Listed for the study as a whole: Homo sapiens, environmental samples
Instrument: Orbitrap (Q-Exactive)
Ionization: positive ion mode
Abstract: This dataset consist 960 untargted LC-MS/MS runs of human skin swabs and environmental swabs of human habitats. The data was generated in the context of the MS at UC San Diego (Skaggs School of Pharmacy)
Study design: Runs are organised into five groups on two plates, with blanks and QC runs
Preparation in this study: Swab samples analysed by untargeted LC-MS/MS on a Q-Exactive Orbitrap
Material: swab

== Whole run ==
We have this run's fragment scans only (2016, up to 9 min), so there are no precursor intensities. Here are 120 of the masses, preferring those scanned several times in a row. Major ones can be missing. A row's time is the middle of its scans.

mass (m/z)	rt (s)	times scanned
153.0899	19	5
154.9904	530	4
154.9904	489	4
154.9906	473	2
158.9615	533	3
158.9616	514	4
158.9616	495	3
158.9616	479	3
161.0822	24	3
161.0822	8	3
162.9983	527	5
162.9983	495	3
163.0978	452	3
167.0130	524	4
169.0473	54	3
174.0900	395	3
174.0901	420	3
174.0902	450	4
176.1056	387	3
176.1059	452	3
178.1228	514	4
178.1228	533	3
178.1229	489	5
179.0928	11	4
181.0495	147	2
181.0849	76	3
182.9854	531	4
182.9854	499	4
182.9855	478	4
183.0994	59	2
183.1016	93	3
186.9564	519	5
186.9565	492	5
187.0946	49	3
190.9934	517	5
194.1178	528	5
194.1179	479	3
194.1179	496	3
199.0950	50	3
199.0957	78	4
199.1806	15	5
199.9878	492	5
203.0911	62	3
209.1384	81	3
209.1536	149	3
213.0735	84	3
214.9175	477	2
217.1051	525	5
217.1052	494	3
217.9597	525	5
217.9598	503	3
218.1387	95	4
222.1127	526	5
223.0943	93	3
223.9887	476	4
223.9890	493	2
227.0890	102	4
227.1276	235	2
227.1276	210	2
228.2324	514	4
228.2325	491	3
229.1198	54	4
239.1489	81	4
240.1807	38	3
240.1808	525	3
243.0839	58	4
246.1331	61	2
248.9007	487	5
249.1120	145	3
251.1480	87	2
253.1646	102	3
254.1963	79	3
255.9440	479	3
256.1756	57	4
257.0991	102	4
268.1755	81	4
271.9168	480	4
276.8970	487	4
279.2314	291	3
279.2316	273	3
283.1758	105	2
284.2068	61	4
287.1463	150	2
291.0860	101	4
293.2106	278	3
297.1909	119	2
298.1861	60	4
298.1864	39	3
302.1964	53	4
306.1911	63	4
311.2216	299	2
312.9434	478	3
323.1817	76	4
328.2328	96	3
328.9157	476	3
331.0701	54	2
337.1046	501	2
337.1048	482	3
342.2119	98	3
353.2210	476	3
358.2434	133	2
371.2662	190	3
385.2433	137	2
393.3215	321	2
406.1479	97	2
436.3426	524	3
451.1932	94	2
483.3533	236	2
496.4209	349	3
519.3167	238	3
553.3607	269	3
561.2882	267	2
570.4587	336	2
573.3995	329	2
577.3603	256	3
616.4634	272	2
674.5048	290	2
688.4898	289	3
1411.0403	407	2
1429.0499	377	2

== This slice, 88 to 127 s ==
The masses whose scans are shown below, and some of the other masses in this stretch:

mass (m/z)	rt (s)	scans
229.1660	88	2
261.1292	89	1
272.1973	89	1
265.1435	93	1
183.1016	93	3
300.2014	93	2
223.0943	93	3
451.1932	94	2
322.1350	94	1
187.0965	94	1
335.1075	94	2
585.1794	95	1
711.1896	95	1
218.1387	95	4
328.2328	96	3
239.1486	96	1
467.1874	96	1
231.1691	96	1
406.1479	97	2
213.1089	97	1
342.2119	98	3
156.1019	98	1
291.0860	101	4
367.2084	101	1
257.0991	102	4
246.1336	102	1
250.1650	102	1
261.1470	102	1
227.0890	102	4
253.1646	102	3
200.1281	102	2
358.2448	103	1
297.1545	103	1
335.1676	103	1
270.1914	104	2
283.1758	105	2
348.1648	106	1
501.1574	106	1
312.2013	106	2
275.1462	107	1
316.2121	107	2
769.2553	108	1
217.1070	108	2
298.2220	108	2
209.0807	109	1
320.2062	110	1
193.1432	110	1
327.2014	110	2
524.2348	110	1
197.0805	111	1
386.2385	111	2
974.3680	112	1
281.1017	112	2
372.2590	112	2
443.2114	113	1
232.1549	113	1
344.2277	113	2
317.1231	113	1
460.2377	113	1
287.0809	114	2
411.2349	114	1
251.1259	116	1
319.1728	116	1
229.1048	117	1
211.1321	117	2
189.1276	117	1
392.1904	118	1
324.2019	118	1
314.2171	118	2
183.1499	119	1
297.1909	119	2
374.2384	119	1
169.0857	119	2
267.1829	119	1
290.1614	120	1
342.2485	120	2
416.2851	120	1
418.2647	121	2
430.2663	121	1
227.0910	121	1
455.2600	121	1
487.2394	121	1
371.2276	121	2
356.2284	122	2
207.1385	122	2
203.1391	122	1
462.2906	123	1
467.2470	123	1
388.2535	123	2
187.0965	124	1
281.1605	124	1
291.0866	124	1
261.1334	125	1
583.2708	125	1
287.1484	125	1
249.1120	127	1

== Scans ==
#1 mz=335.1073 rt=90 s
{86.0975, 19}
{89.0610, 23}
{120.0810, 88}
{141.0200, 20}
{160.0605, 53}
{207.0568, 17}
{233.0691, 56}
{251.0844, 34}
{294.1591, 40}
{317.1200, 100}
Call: Low-mass fragments fit 120.0810 C8H10N+. Often a marker: 120.0810 (phenylalanine immonium); isomers are possible.

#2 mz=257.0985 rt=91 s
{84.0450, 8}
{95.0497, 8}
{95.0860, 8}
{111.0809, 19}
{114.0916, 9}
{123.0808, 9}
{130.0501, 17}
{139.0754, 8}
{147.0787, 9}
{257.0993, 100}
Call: Low-mass fragments fit 111.0809 C7H11O+, 95.0860 C7H11+, 95.0497 C6H7O+.

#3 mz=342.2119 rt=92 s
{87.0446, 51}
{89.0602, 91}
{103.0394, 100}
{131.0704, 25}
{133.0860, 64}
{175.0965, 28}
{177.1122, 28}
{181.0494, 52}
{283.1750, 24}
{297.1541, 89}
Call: [M+NH4]+ of C14H28O8; a weak lead is CCOC(=O)COCCOCCOCCOCCOCCO or something close to it. Confidence 0.51.
Fragment ions:
87.0446 C4H7O2+
89.0602 C4H9O2+
103.0394 C4H7O3+
175.0965 C8H15O4+
181.0494 C9H9O4+
283.1750 C12H27O7+ (C2H5NO lost)
297.1541 C12H25O8+ (C2H7N lost)
Structure candidates for C14H28O8 [M+NH4]+, most likely first:
CCOC(=O)COCCOCCOCCOCCOCCO, p=0.42
none of these, p=0.58

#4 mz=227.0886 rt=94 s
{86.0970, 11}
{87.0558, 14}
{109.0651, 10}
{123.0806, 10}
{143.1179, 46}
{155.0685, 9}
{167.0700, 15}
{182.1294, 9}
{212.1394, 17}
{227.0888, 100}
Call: Low-mass fragments fit 87.0558 C3H7N2O+.

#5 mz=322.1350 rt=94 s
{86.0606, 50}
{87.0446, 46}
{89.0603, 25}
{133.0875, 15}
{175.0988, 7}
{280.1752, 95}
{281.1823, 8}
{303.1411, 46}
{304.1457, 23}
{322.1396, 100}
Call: Low-mass fragments fit 89.0603 C4H9O2+, 87.0446 C4H7O2+, 86.0606 C4H8NO+. Often a marker: 89.0603 (polyethylene glycol unit); isomers are possible.

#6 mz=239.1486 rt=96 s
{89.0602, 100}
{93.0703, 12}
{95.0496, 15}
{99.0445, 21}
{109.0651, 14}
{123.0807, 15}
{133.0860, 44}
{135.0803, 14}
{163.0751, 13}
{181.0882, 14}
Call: Tentative composition C10H23O6+. Confidence 0.58.
Fragment ions:
89.0602 C4H9O2+ (C6H14O4 lost)
93.0703 C7H9+
95.0496 C6H7O+
99.0445 C5H7O2+
109.0651 C7H9O+
123.0807 C8H11O+
135.0803 C9H11O+
Structure candidates for C10H22O6 [M+H]+, most likely first:
pentaethylene glycol, OCCOCCOCCOCCOCCO, p=0.43
none of these, p=0.57

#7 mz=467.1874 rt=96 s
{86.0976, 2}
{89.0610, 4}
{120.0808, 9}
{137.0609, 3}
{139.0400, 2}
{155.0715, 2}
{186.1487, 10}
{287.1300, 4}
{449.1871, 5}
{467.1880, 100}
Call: Low-mass fragments fit 139.0400 C7H7O3+, 120.0808 C8H10N+. Often a marker: 120.0808 (phenylalanine immonium); isomers are possible.

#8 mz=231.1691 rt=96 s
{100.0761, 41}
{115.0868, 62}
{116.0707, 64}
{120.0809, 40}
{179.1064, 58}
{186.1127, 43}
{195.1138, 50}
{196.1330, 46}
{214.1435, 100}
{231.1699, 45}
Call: Mass differences fit NH3 to 214.1435, H2O + NH3 to 196.1330, C2H7N to 186.1127. Low-mass fragments fit 116.0707 C5H10NO2+, 115.0868 C5H11N2O+, 100.0761 C5H10NO+.

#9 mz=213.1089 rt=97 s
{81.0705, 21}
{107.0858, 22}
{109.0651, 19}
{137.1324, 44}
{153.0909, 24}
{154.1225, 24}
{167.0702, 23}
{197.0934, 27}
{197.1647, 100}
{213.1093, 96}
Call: Unknown.

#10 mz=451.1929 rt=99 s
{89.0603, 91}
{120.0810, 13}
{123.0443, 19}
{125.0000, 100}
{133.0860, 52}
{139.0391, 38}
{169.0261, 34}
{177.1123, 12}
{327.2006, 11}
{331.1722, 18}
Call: Low-mass fragments fit 123.0443 C7H7O2+, 120.0810 C8H10N+, 89.0603 C4H9O2+. Often a marker: 89.0603 (polyethylene glycol unit); isomers are possible.

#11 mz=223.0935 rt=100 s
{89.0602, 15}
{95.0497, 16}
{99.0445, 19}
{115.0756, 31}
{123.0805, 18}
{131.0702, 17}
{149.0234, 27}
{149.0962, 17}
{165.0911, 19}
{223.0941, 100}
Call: Tentative composition C10H16NaO4+. Confidence 0.56.
Fragment ions:
89.0602 C4H9O2+ (C6H7NaO2 lost)
95.0497 C6H7O+ (C4H9NaO3 lost)
99.0445 C5H7O2+ (C5H9NaO2 lost)
115.0756 C6H11O2+ (C4H5NaO2 lost)
123.0805 C8H11O+ (C2H5NaO3 lost)
149.0962 C10H13O+
165.0911 C10H13O2+
223.0941 precursor

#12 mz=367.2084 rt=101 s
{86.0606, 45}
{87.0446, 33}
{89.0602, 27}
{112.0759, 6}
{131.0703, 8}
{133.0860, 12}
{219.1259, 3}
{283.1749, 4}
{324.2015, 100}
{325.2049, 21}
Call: Low-mass fragments fit 112.0759 C6H10NO+, 89.0602 C4H9O2+, 87.0446 C4H7O2+, 86.0606 C4H8NO+. Often a marker: 89.0602 (polyethylene glycol unit); isomers are possible.

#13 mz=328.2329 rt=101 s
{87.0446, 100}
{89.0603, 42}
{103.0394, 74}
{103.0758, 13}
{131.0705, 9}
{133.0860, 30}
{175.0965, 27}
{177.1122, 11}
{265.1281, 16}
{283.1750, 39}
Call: Likely formula C14H30O7 ([M+NH4]+, ion C14H34NO7+). Confidence 0.76.
Fragment ions:
87.0446 C4H7O2+
89.0603 C4H9O2+
103.0394 C4H7O3+
103.0758 C5H11O2+
175.0965 C8H15O4+
283.1750 C12H27O7+ (C2H7N lost)

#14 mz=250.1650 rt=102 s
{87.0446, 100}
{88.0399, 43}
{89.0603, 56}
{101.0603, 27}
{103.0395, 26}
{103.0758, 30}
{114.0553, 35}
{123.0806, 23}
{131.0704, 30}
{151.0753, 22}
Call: Tentative composition C11H24NO5+. Confidence 0.58.
Fragment ions:
87.0446 C4H7O2+ (C7H17NO3 lost)
88.0399 C3H6NO2+ (C8H18O3 lost)
89.0603 C4H9O2+ (C7H15NO3 lost)
101.0603 C5H9O2+ (C6H15NO3 lost)
103.0395 C4H7O3+ (C7H17NO2 lost)
103.0758 C5H11O2+ (C6H13NO3 lost)
114.0553 C5H8NO2+
123.0806 C8H11O+
151.0753 C9H11O2+

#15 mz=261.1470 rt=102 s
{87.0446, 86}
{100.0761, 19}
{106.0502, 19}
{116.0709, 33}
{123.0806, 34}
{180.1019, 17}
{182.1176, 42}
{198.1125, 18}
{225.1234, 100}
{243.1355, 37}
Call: Low-mass fragments fit 123.0806 C8H11O+, 100.0761 C5H10NO+, 87.0446 C4H7O2+.

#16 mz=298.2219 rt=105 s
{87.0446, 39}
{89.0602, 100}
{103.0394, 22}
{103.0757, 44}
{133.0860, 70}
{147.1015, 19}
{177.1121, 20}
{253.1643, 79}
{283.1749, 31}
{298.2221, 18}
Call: Likely formula C13H28O6 ([M+NH4]+, ion C13H32NO6+). Confidence 0.81.
Fragment ions:
87.0446 C4H7O2+
89.0602 C4H9O2+
103.0394 C4H7O3+
103.0757 C5H11O2+
147.1015 C7H15O3+
253.1643 C11H25O6+ (C2H7N lost)
298.2221 precursor

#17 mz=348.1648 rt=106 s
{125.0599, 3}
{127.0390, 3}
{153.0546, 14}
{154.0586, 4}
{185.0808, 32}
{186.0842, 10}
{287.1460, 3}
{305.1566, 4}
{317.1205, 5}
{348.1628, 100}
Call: Low-mass fragments fit 125.0599 C7H9O2+.

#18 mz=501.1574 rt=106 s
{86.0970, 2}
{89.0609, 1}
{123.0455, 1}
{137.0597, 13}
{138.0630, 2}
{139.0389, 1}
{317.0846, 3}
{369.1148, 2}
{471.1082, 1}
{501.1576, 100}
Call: Mass differences fit C5H8O4 to 369.1148. Low-mass fragments fit 86.0970 C5H12N+.

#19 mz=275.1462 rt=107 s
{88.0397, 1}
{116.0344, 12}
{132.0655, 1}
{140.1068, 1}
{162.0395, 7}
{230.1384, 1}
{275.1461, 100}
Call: Composition C11H24NaO6+; not identified further. Another ion of the same compound would help confirm this.

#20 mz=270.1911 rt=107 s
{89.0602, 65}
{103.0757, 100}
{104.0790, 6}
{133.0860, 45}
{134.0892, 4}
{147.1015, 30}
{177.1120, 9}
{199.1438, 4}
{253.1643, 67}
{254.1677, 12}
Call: [M+NH4]+ of C11H24O6: 2,5,8,11,14-Pentaoxahexadecan-16-ol, COCCOCCOCCOCCOCCO. Confidence 0.95.
Fragment ions:
89.0602 C4H9O2+
103.0757 C5H11O2+ (*CCOCCOC)
147.1015 C7H15O3+ (*CCOCCOCCOC)
253.1643 C11H25O6+ (NH3 lost)
Structure candidates for C11H24O6 [M+NH4]+, most likely first:
2,5,8,11,14-Pentaoxahexadecan-16-ol, COCCOCCOCCOCCOCCO, p=0.95
none of these, p=0.05

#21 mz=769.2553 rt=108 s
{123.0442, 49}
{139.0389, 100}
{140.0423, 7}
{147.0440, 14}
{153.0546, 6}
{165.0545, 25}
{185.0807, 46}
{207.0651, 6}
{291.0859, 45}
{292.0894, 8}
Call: Tentative composition C35H45O19+. Confidence 0.67.
Fragment ions:
123.0442 C7H7O2+
139.0389 C7H7O3+
147.0440 C9H7O2+
153.0546 C8H9O3+
165.0545 C9H9O3+
185.0807 C9H13O4+
207.0651 C11H11O4+
291.0859 C15H15O6+

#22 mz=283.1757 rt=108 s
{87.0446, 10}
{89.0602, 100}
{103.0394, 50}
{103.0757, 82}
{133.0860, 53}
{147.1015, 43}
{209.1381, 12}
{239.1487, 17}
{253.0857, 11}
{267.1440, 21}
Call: Tentatively Hexaethylene glycol, OCCOCCOCCOCCOCCOCCO (C12H26O7, [M+H]+). Confidence 0.68.
Fragment ions:
87.0446 C4H7O2+
89.0602 C4H9O2+ (C8H18O5 lost)
103.0394 C4H7O3+
103.0757 C5H11O2+ (C7H16O5 lost)
147.1015 C7H15O3+ (C5H12O4 lost)
209.1381 C9H21O5+ (C3H6O2 lost)
239.1487 C10H23O6+ (C2H4O lost)
267.1440 C11H23O7+ (CH4 lost)
Structure candidates for C12H26O7 [M+H]+, most likely first:
Hexaethylene glycol, OCCOCCOCCOCCOCCOCCO, p=0.68
none of these, p=0.32

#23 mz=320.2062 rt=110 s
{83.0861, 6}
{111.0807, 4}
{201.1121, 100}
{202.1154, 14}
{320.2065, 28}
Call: Tentative composition C15H30NO6+. Another ion of the same compound would help confirm this. Confidence 0.73.
Fragment ions:
83.0861 C6H11+
201.1121 C10H17O4+ (C5H13NO2 lost)
320.2065 precursor

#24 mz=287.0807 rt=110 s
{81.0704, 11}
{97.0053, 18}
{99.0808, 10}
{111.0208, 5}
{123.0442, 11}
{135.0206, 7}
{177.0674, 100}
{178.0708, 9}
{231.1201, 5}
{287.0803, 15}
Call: [M+H]+ of C9H20O6P2; a weak lead is CCC1(COP(C)(=O)OC)COP(C)(=O)OC1 or something close to it. Confidence 0.51.
Fragment ions:
81.0704 C6H9+
97.0053 CH6O3P+ (C8H15O3P lost)
99.0808 C6H11O+ (C3H10O5P2 lost)
111.0208 C2H8O3P+ (C7H13O3P lost)
123.0442 C7H7O2+
135.0206 C4H8O3P+ (C5H13O3P lost)
177.0674 C7H14O3P+ (C2H7O3P lost)
287.0803 precursor
Structure candidates for C9H20O6P2 [M+H]+, most likely first:
CCC1(COP(C)(=O)OC)COP(C)(=O)OC1, p=0.38
COP1(=O)OC(C)(P(=O)(OC)OC)CC1(C)C, p=0.06
none of these, p=0.56

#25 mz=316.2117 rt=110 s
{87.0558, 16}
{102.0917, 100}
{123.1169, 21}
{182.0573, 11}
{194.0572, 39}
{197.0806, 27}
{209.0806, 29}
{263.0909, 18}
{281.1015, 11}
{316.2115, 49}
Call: Tentative composition C16H30NO5+. This scan alone may not settle the call.

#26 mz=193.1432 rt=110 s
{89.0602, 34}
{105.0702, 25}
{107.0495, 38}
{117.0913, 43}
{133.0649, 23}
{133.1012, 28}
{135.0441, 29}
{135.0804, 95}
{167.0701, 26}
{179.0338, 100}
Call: Likely formula C9H20O4 ([M+H]+, ion C9H21O4+). Some main peaks are unassigned, so the spectrum may be mixed.

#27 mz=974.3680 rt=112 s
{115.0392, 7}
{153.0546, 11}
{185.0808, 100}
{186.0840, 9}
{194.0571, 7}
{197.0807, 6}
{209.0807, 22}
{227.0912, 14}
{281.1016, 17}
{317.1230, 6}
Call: Tentative composition C40H64NO26+. Confidence 0.67.
Fragment ions:
115.0392 C5H7O3+
153.0546 C8H9O3+
185.0808 C9H13O4+
197.0807 C10H13O4+
209.0807 C11H13O4+
227.0912 C11H15O5+
281.1016 C14H17O6+
317.1230 C14H21O8+

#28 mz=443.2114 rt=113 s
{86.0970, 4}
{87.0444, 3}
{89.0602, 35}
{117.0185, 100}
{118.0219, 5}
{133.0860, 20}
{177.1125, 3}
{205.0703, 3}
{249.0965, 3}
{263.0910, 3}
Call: [M+H]+ of C18H34O12; a weak lead is bis[2-[2-[2-(2-hydroxyethoxy)ethoxy]ethoxy]ethyl], O=C(OCCOCCOCCOCCO)C(=O)OCCOCCOCCOCCO or something close to it. Confidence 0.51.
Fragment ions:
89.0602 C4H9O2+
117.0185 C4H5O4+
Structure candidates for C18H34O12 [M+H]+, most likely first:
bis[2-[2-[2-(2-hydroxyethoxy)ethoxy]ethoxy]ethyl], O=C(OCCOCCOCCOCCO)C(=O)OCCOCCOCCOCCO, p=0.40
none of these, p=0.60

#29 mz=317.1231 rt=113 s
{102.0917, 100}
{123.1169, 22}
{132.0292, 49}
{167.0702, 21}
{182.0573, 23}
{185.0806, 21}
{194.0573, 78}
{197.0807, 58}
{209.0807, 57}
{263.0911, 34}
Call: Likely formula C14H20O8 ([M+H]+, ion C14H21O8+). Confidence 0.93.
Fragment ions:
123.1169 C9H15+ (C5H6O8 lost)
167.0702 C9H11O3+ (C5H10O5 lost)
182.0573 C9H10O4+•
185.0806 C9H13O4+ (C5H8O4 lost)
194.0573 C10H10O4+•
197.0807 C10H13O4+ (C4H8O4 lost)
209.0807 C11H13O4+ (C3H8O4 lost)
263.0911 C14H15O5+ (3 H2O lost)

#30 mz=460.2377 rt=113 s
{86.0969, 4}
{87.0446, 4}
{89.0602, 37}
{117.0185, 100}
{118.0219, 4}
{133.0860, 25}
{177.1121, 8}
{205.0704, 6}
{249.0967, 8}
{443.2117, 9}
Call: Appears at about the same time as scan 28, and the two masses fit one molecule, C18H34O12, as [M+H]+ there and [M+NH4]+ here. Tentatively bis[2-[2-[2-(2-hydroxyethoxy)ethoxy]ethoxy]ethyl], O=C(OCCOCCOCCOCCO)C(=O)OCCOCCOCCOCCO (C18H34O12, [M+NH4]+). Confidence 0.52.
Fragment ions:
89.0602 C4H9O2+
117.0185 C4H5O4+
205.0704 C8H13O6+
249.0967 C10H17O7+
443.2117 C18H35O12+ (NH3 lost)
Structure candidates for C18H34O12 [M+NH4]+, most likely first:
bis[2-[2-[2-(2-hydroxyethoxy)ethoxy]ethoxy]ethyl], O=C(OCCOCCOCCOCCO)C(=O)OCCOCCOCCOCCO, p=0.52
O=C(O)C(=O)OCCOCCOCCOCCOCCOCCOCCOCCO (in silico), p=0.03
none of these, p=0.45

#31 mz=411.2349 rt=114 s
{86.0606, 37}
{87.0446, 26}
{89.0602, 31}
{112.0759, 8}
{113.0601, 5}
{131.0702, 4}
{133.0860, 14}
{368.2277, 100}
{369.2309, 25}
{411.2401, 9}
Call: Low-mass fragments fit 112.0759 C6H10NO+, 89.0602 C4H9O2+, 87.0446 C4H7O2+, 86.0606 C4H8NO+. Often a marker: 89.0602 (polyethylene glycol unit); isomers are possible.

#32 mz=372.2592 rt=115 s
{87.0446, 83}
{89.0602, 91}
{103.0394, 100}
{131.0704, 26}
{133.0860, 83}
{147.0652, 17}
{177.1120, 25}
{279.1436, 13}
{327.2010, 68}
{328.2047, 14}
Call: Likely formula C16H34O8 ([M+NH4]+, ion C16H38NO8+). Confidence 0.82.
Fragment ions:
87.0446 C4H7O2+
89.0602 C4H9O2+
103.0394 C4H7O3+
147.0652 C6H11O4+
327.2010 C14H31O8+ (C2H7N lost)
Structure candidates for C16H34O8 [M+NH4]+, most likely first:
CCOCCOCCOCCOCCOCCOCCOCCO, p=0.13
none of these, p=0.87

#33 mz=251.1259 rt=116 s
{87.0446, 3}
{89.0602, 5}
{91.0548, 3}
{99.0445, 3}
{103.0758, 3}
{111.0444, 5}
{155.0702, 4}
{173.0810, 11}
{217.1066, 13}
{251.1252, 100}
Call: Low-mass fragments fit 111.0444 C6H7O2+, 103.0758 C5H11O2+, 99.0445 C5H7O2+, 89.0602 C4H9O2+, 87.0446 C4H7O2+. Often a marker: 89.0602 (polyethylene glycol unit); isomers are possible.

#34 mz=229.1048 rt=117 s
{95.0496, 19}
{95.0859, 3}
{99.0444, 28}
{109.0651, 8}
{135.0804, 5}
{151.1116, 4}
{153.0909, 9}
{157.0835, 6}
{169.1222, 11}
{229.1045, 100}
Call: Tentative composition C9H18NaO5+. The call may need more than this one scan. Confidence 0.68.
Fragment ions:
95.0496 C6H7O+
95.0859 C7H11+
99.0444 C5H7O2+
109.0651 C7H9O+
135.0804 C9H11O+
153.0909 C9H13O2+
157.0835 C6H14NaO3+ (C3H4O2 lost)
229.1045 precursor

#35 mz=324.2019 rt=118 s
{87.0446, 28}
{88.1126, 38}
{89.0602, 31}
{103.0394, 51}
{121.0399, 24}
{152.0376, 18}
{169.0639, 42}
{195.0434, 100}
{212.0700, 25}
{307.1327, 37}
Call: Low-mass fragments fit 103.0394 C4H7O3+, 89.0602 C4H9O2+, 88.1126 C5H14N+, 87.0446 C4H7O2+. Often a marker: 89.0602 (polyethylene glycol unit); isomers are possible.

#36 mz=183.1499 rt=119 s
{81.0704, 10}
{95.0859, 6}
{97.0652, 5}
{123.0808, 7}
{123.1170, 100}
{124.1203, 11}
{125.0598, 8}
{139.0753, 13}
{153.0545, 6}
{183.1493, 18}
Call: Likely formula C10H18N2O ([M+H]+, ion C10H19N2O+). Confidence 0.78.
Fragment ions:
81.0704 C6H9+ (C4H10N2O lost)
95.0859 C7H11+ (C3H8N2O lost)
97.0652 C6H9O+ (C4H10N2 lost)
123.0808 C8H11O+ (C2H8N2 lost)
123.1170 C9H15+ (CH4N2O lost)
183.1493 precursor

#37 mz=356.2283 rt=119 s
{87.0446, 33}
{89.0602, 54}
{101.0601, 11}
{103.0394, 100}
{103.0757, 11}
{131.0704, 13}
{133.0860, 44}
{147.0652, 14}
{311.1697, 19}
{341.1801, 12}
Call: Likely formula C15H30O8 ([M+NH4]+, ion C15H34NO8+). Confidence 0.80.
Fragment ions:
87.0446 C4H7O2+
89.0602 C4H9O2+
101.0601 C5H9O2+
103.0394 C4H7O3+
103.0757 C5H11O2+
147.0652 C6H11O4+
311.1697 C13H27O8+ (C2H7N lost)

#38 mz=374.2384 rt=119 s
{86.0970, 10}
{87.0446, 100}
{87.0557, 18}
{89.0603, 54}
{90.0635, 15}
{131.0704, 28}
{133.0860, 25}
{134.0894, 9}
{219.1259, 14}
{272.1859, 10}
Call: Low-mass fragments fit 89.0603 C4H9O2+, 87.0557 C3H7N2O+, 87.0446 C4H7O2+, 86.0970 C5H12N+. Often a marker: 89.0603 (polyethylene glycol unit); isomers are possible.

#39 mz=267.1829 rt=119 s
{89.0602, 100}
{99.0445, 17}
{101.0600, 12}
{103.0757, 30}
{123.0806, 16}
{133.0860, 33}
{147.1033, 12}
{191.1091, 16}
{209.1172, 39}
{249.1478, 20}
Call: Low-mass fragments fit 103.0757 C5H11O2+, 89.0602 C4H9O2+. Often a marker: 89.0602 (polyethylene glycol unit); isomers are possible.

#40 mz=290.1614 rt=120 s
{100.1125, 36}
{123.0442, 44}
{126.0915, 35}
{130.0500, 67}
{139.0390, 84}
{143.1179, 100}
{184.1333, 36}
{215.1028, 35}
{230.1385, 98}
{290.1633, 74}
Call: Low-mass fragments fit 130.0500 C5H8NO3+, 126.0915 C7H12NO+, 100.1125 C6H14N+.

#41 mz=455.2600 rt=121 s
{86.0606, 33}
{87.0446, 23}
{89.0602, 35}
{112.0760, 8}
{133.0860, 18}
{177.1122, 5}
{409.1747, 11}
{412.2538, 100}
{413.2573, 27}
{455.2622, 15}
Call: Low-mass fragments fit 112.0760 C6H10NO+, 89.0602 C4H9O2+, 87.0446 C4H7O2+, 86.0606 C4H8NO+. Often a marker: 89.0602 (polyethylene glycol unit); isomers are possible. Ranked ion formulas (unconfirmed): C19H39N2O10+ 0.23.

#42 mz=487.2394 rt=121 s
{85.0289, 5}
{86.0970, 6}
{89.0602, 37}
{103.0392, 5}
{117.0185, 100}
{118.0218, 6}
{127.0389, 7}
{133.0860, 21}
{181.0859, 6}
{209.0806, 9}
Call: Low-mass fragments fit 89.0602 C4H9O2+, 86.0970 C5H12N+. Often a marker: 89.0602 (polyethylene glycol unit); isomers are possible. Ranked ion formulas (unconfirmed): C21H35N4O9+ 0.13.

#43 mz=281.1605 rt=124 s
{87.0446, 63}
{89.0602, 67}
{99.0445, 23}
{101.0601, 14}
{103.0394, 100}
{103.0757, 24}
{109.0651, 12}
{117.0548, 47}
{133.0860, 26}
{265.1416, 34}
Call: Ranked ion formulas (unconfirmed): C13H21N4O3+ 0.50; C12H25O7+ 0.12. The first would be C13H20N4O3 as [M+H]+. Assuming C13H21N4O3+: assigned product ions: 117.0548 C5H9O3+, 109.0651 C7H9O+, 103.0757 C5H11O2+, 103.0394 C4H7O3+, 101.0601 C5H9O2+, 99.0445 C5H7O2+, 87.0446 C4H7O2+.

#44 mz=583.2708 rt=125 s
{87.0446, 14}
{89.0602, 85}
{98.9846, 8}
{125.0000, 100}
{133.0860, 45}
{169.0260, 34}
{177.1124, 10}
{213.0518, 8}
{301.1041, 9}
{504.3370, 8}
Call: Likely formula C22H47O15P ([M+H]+, ion C22H48O15P+). Confidence 0.93. Class: Organic phosphoric acids and derivatives.
Fragment ions:
87.0446 C4H7O2+
89.0602 C4H9O2+
98.9846 H4O4P+
125.0000 C2H6O4P+
169.0260 C4H10O5P+
213.0518 C6H14O6P+
301.1041 C10H22O8P+
Structure candidates for C22H47O15P [M+H]+, most likely first:
O=P(O)(O)OCCOCCOCCOCCOCCOCCOCCOCCOCCOCCOCCO (in silico), p=0.20
none of these, p=0.80

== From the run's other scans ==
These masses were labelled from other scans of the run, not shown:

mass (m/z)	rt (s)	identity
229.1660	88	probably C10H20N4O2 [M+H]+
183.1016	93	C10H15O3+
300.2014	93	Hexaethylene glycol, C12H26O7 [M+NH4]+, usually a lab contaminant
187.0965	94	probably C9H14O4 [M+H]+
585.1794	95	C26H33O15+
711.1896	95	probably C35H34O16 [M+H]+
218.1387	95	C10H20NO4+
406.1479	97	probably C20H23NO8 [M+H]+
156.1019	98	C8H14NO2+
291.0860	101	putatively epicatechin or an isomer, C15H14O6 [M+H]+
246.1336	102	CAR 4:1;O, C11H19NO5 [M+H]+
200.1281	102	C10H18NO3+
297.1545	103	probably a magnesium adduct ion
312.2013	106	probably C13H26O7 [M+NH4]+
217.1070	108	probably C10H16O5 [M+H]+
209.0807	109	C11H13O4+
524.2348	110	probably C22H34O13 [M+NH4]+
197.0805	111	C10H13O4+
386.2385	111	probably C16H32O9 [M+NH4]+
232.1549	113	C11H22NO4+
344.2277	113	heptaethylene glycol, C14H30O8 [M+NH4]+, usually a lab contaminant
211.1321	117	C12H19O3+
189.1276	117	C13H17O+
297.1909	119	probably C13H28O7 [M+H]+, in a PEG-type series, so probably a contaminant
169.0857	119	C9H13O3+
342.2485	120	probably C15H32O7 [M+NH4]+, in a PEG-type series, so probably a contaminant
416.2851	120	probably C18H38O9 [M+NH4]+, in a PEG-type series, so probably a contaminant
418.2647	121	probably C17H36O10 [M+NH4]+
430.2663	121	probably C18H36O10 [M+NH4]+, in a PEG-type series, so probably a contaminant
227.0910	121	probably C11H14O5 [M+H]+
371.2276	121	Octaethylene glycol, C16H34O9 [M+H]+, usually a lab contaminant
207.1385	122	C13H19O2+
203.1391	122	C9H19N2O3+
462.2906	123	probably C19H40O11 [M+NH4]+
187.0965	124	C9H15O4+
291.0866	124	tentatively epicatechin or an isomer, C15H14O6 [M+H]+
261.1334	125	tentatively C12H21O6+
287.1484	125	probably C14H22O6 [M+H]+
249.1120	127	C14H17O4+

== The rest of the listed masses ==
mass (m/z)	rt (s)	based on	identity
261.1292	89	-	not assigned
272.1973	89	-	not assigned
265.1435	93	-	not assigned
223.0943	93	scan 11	tentatively C10H16NaO4+
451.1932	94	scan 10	not assigned
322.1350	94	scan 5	not assigned
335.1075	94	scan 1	not assigned
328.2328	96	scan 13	probably C14H30O7 [M+NH4]+, in a PEG-type series, so probably a contaminant
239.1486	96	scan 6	tentatively C10H23O6+, in a PEG-type series, so probably a contaminant
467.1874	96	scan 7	not assigned
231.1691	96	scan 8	not assigned
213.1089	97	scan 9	not assigned
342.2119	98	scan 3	tentatively CCOC(=O)COCCOCCOCCOCCOCCO or an isomer, C14H28O8 [M+NH4]+, usually a lab contaminant
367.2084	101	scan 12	not assigned
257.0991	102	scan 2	not assigned
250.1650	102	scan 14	tentatively C11H24NO5+
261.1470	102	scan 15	not assigned
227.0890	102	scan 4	not assigned
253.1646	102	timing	probably [M+H]+ of the molecule that gives 270.1914 (2,5,8,11,14-Pentaoxahexadecan-16-ol), usually a lab contaminant
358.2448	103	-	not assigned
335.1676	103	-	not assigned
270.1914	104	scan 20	2,5,8,11,14-Pentaoxahexadecan-16-ol, C11H24O6 [M+NH4]+, usually a lab contaminant
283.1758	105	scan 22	tentatively Hexaethylene glycol, C12H26O7 [M+H]+, usually a lab contaminant
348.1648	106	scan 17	not assigned
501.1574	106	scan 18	not assigned
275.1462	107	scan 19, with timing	probably [M+Na]+ of the molecule that gives 270.1914 (2,5,8,11,14-Pentaoxahexadecan-16-ol), usually a lab contaminant
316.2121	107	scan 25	tentatively C16H30NO5+
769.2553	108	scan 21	tentatively C35H45O19+
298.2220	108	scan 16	probably C13H28O6 [M+NH4]+, in a PEG-type series, so probably a contaminant
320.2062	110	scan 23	tentatively C15H30NO6+
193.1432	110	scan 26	probably C9H20O4 [M+H]+ (the spectrum may be mixed)
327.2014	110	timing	probably [M+H]+ of the molecule that gives 344.2277 (heptaethylene glycol), usually a lab contaminant
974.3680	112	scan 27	tentatively C40H64NO26+
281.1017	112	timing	probably [M+H-2H2O]+ of the molecule that gives 317.1231 (C14H20O8)
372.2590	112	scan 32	probably C16H34O8 [M+NH4]+, in a PEG-type series, so probably a contaminant
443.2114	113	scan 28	tentatively bis[2-[2-[2-(2-hydroxyethoxy)ethoxy]ethoxy]ethyl] or an isomer, C18H34O12 [M+H]+, usually a lab contaminant
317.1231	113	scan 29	probably C14H20O8 [M+H]+
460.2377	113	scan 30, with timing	probably [M+NH4]+ of the molecule that gives 443.2114 (C18H34O12), usually a lab contaminant
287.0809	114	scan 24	tentatively CCC1(COP(C)(=O)OC)COP(C)(=O)OC1 or an isomer, C9H20O6P2 [M+H]+, usually a lab contaminant
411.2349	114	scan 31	not assigned
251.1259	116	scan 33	not assigned
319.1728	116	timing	probably [M+Na]+ of the molecule that gives 297.1909 (C13H28O7), in a PEG-type series, so probably a contaminant
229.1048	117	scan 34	tentatively C9H18NaO5+
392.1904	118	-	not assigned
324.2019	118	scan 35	not assigned
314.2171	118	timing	probably [M+NH4]+ of the molecule that gives 297.1909 (C13H28O7), in a PEG-type series, so probably a contaminant
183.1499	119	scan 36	probably C10H18N2O [M+H]+
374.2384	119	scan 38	not assigned
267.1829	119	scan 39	not assigned
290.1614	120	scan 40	not assigned
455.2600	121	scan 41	not assigned
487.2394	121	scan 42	not assigned
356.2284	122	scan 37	probably C15H30O8 [M+NH4]+
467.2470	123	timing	probably [M+Na]+ of the molecule that gives 462.2906 (C19H40O11)
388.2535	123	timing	probably [M+NH4]+ of the molecule that gives 371.2276 (Octaethylene glycol), usually a lab contaminant
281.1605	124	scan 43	not assigned
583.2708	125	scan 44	probably C22H47O15P [M+H]+

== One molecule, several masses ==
- At 104 s, 3 masses probably come from one molecule, 2,5,8,11,14-Pentaoxahexadecan-16-ol (C11H24O6), usually a lab contaminant: 270.1914 [M+NH4]+, 253.1646 [M+H]+ and 275.1462 [M+Na]+.
- At 113 s, 2 masses probably come from one molecule, tentatively bis[2-[2-[2-(2-hydroxyethoxy)ethoxy]ethoxy]ethyl] or an isomer (C18H34O12), usually a lab contaminant: 443.2114 [M+H]+ and 460.2377 [M+NH4]+.
- At 113 s, 2 masses probably come from one molecule, heptaethylene glycol (C14H30O8), usually a lab contaminant: 344.2277 [M+NH4]+ and 327.2014 [M+H]+.
- At 113 s, 2 masses probably come from one molecule, C14H20O8: 317.1231 [M+H]+ and 281.1017 [M+H-2H2O]+.
- At 119 s, 3 masses probably come from one molecule, C13H28O7, in a PEG-type series, so probably a contaminant: 297.1909 [M+H]+, 319.1728 [M+Na]+ and 314.2171 [M+NH4]+.
- At 121 s, 2 masses probably come from one molecule, Octaethylene glycol (C16H34O9), usually a lab contaminant: 371.2276 [M+H]+ and 388.2535 [M+NH4]+.
- At 123 s, 2 masses probably come from one molecule, C19H40O11: 462.2906 [M+NH4]+ and 467.2470 [M+Na]+.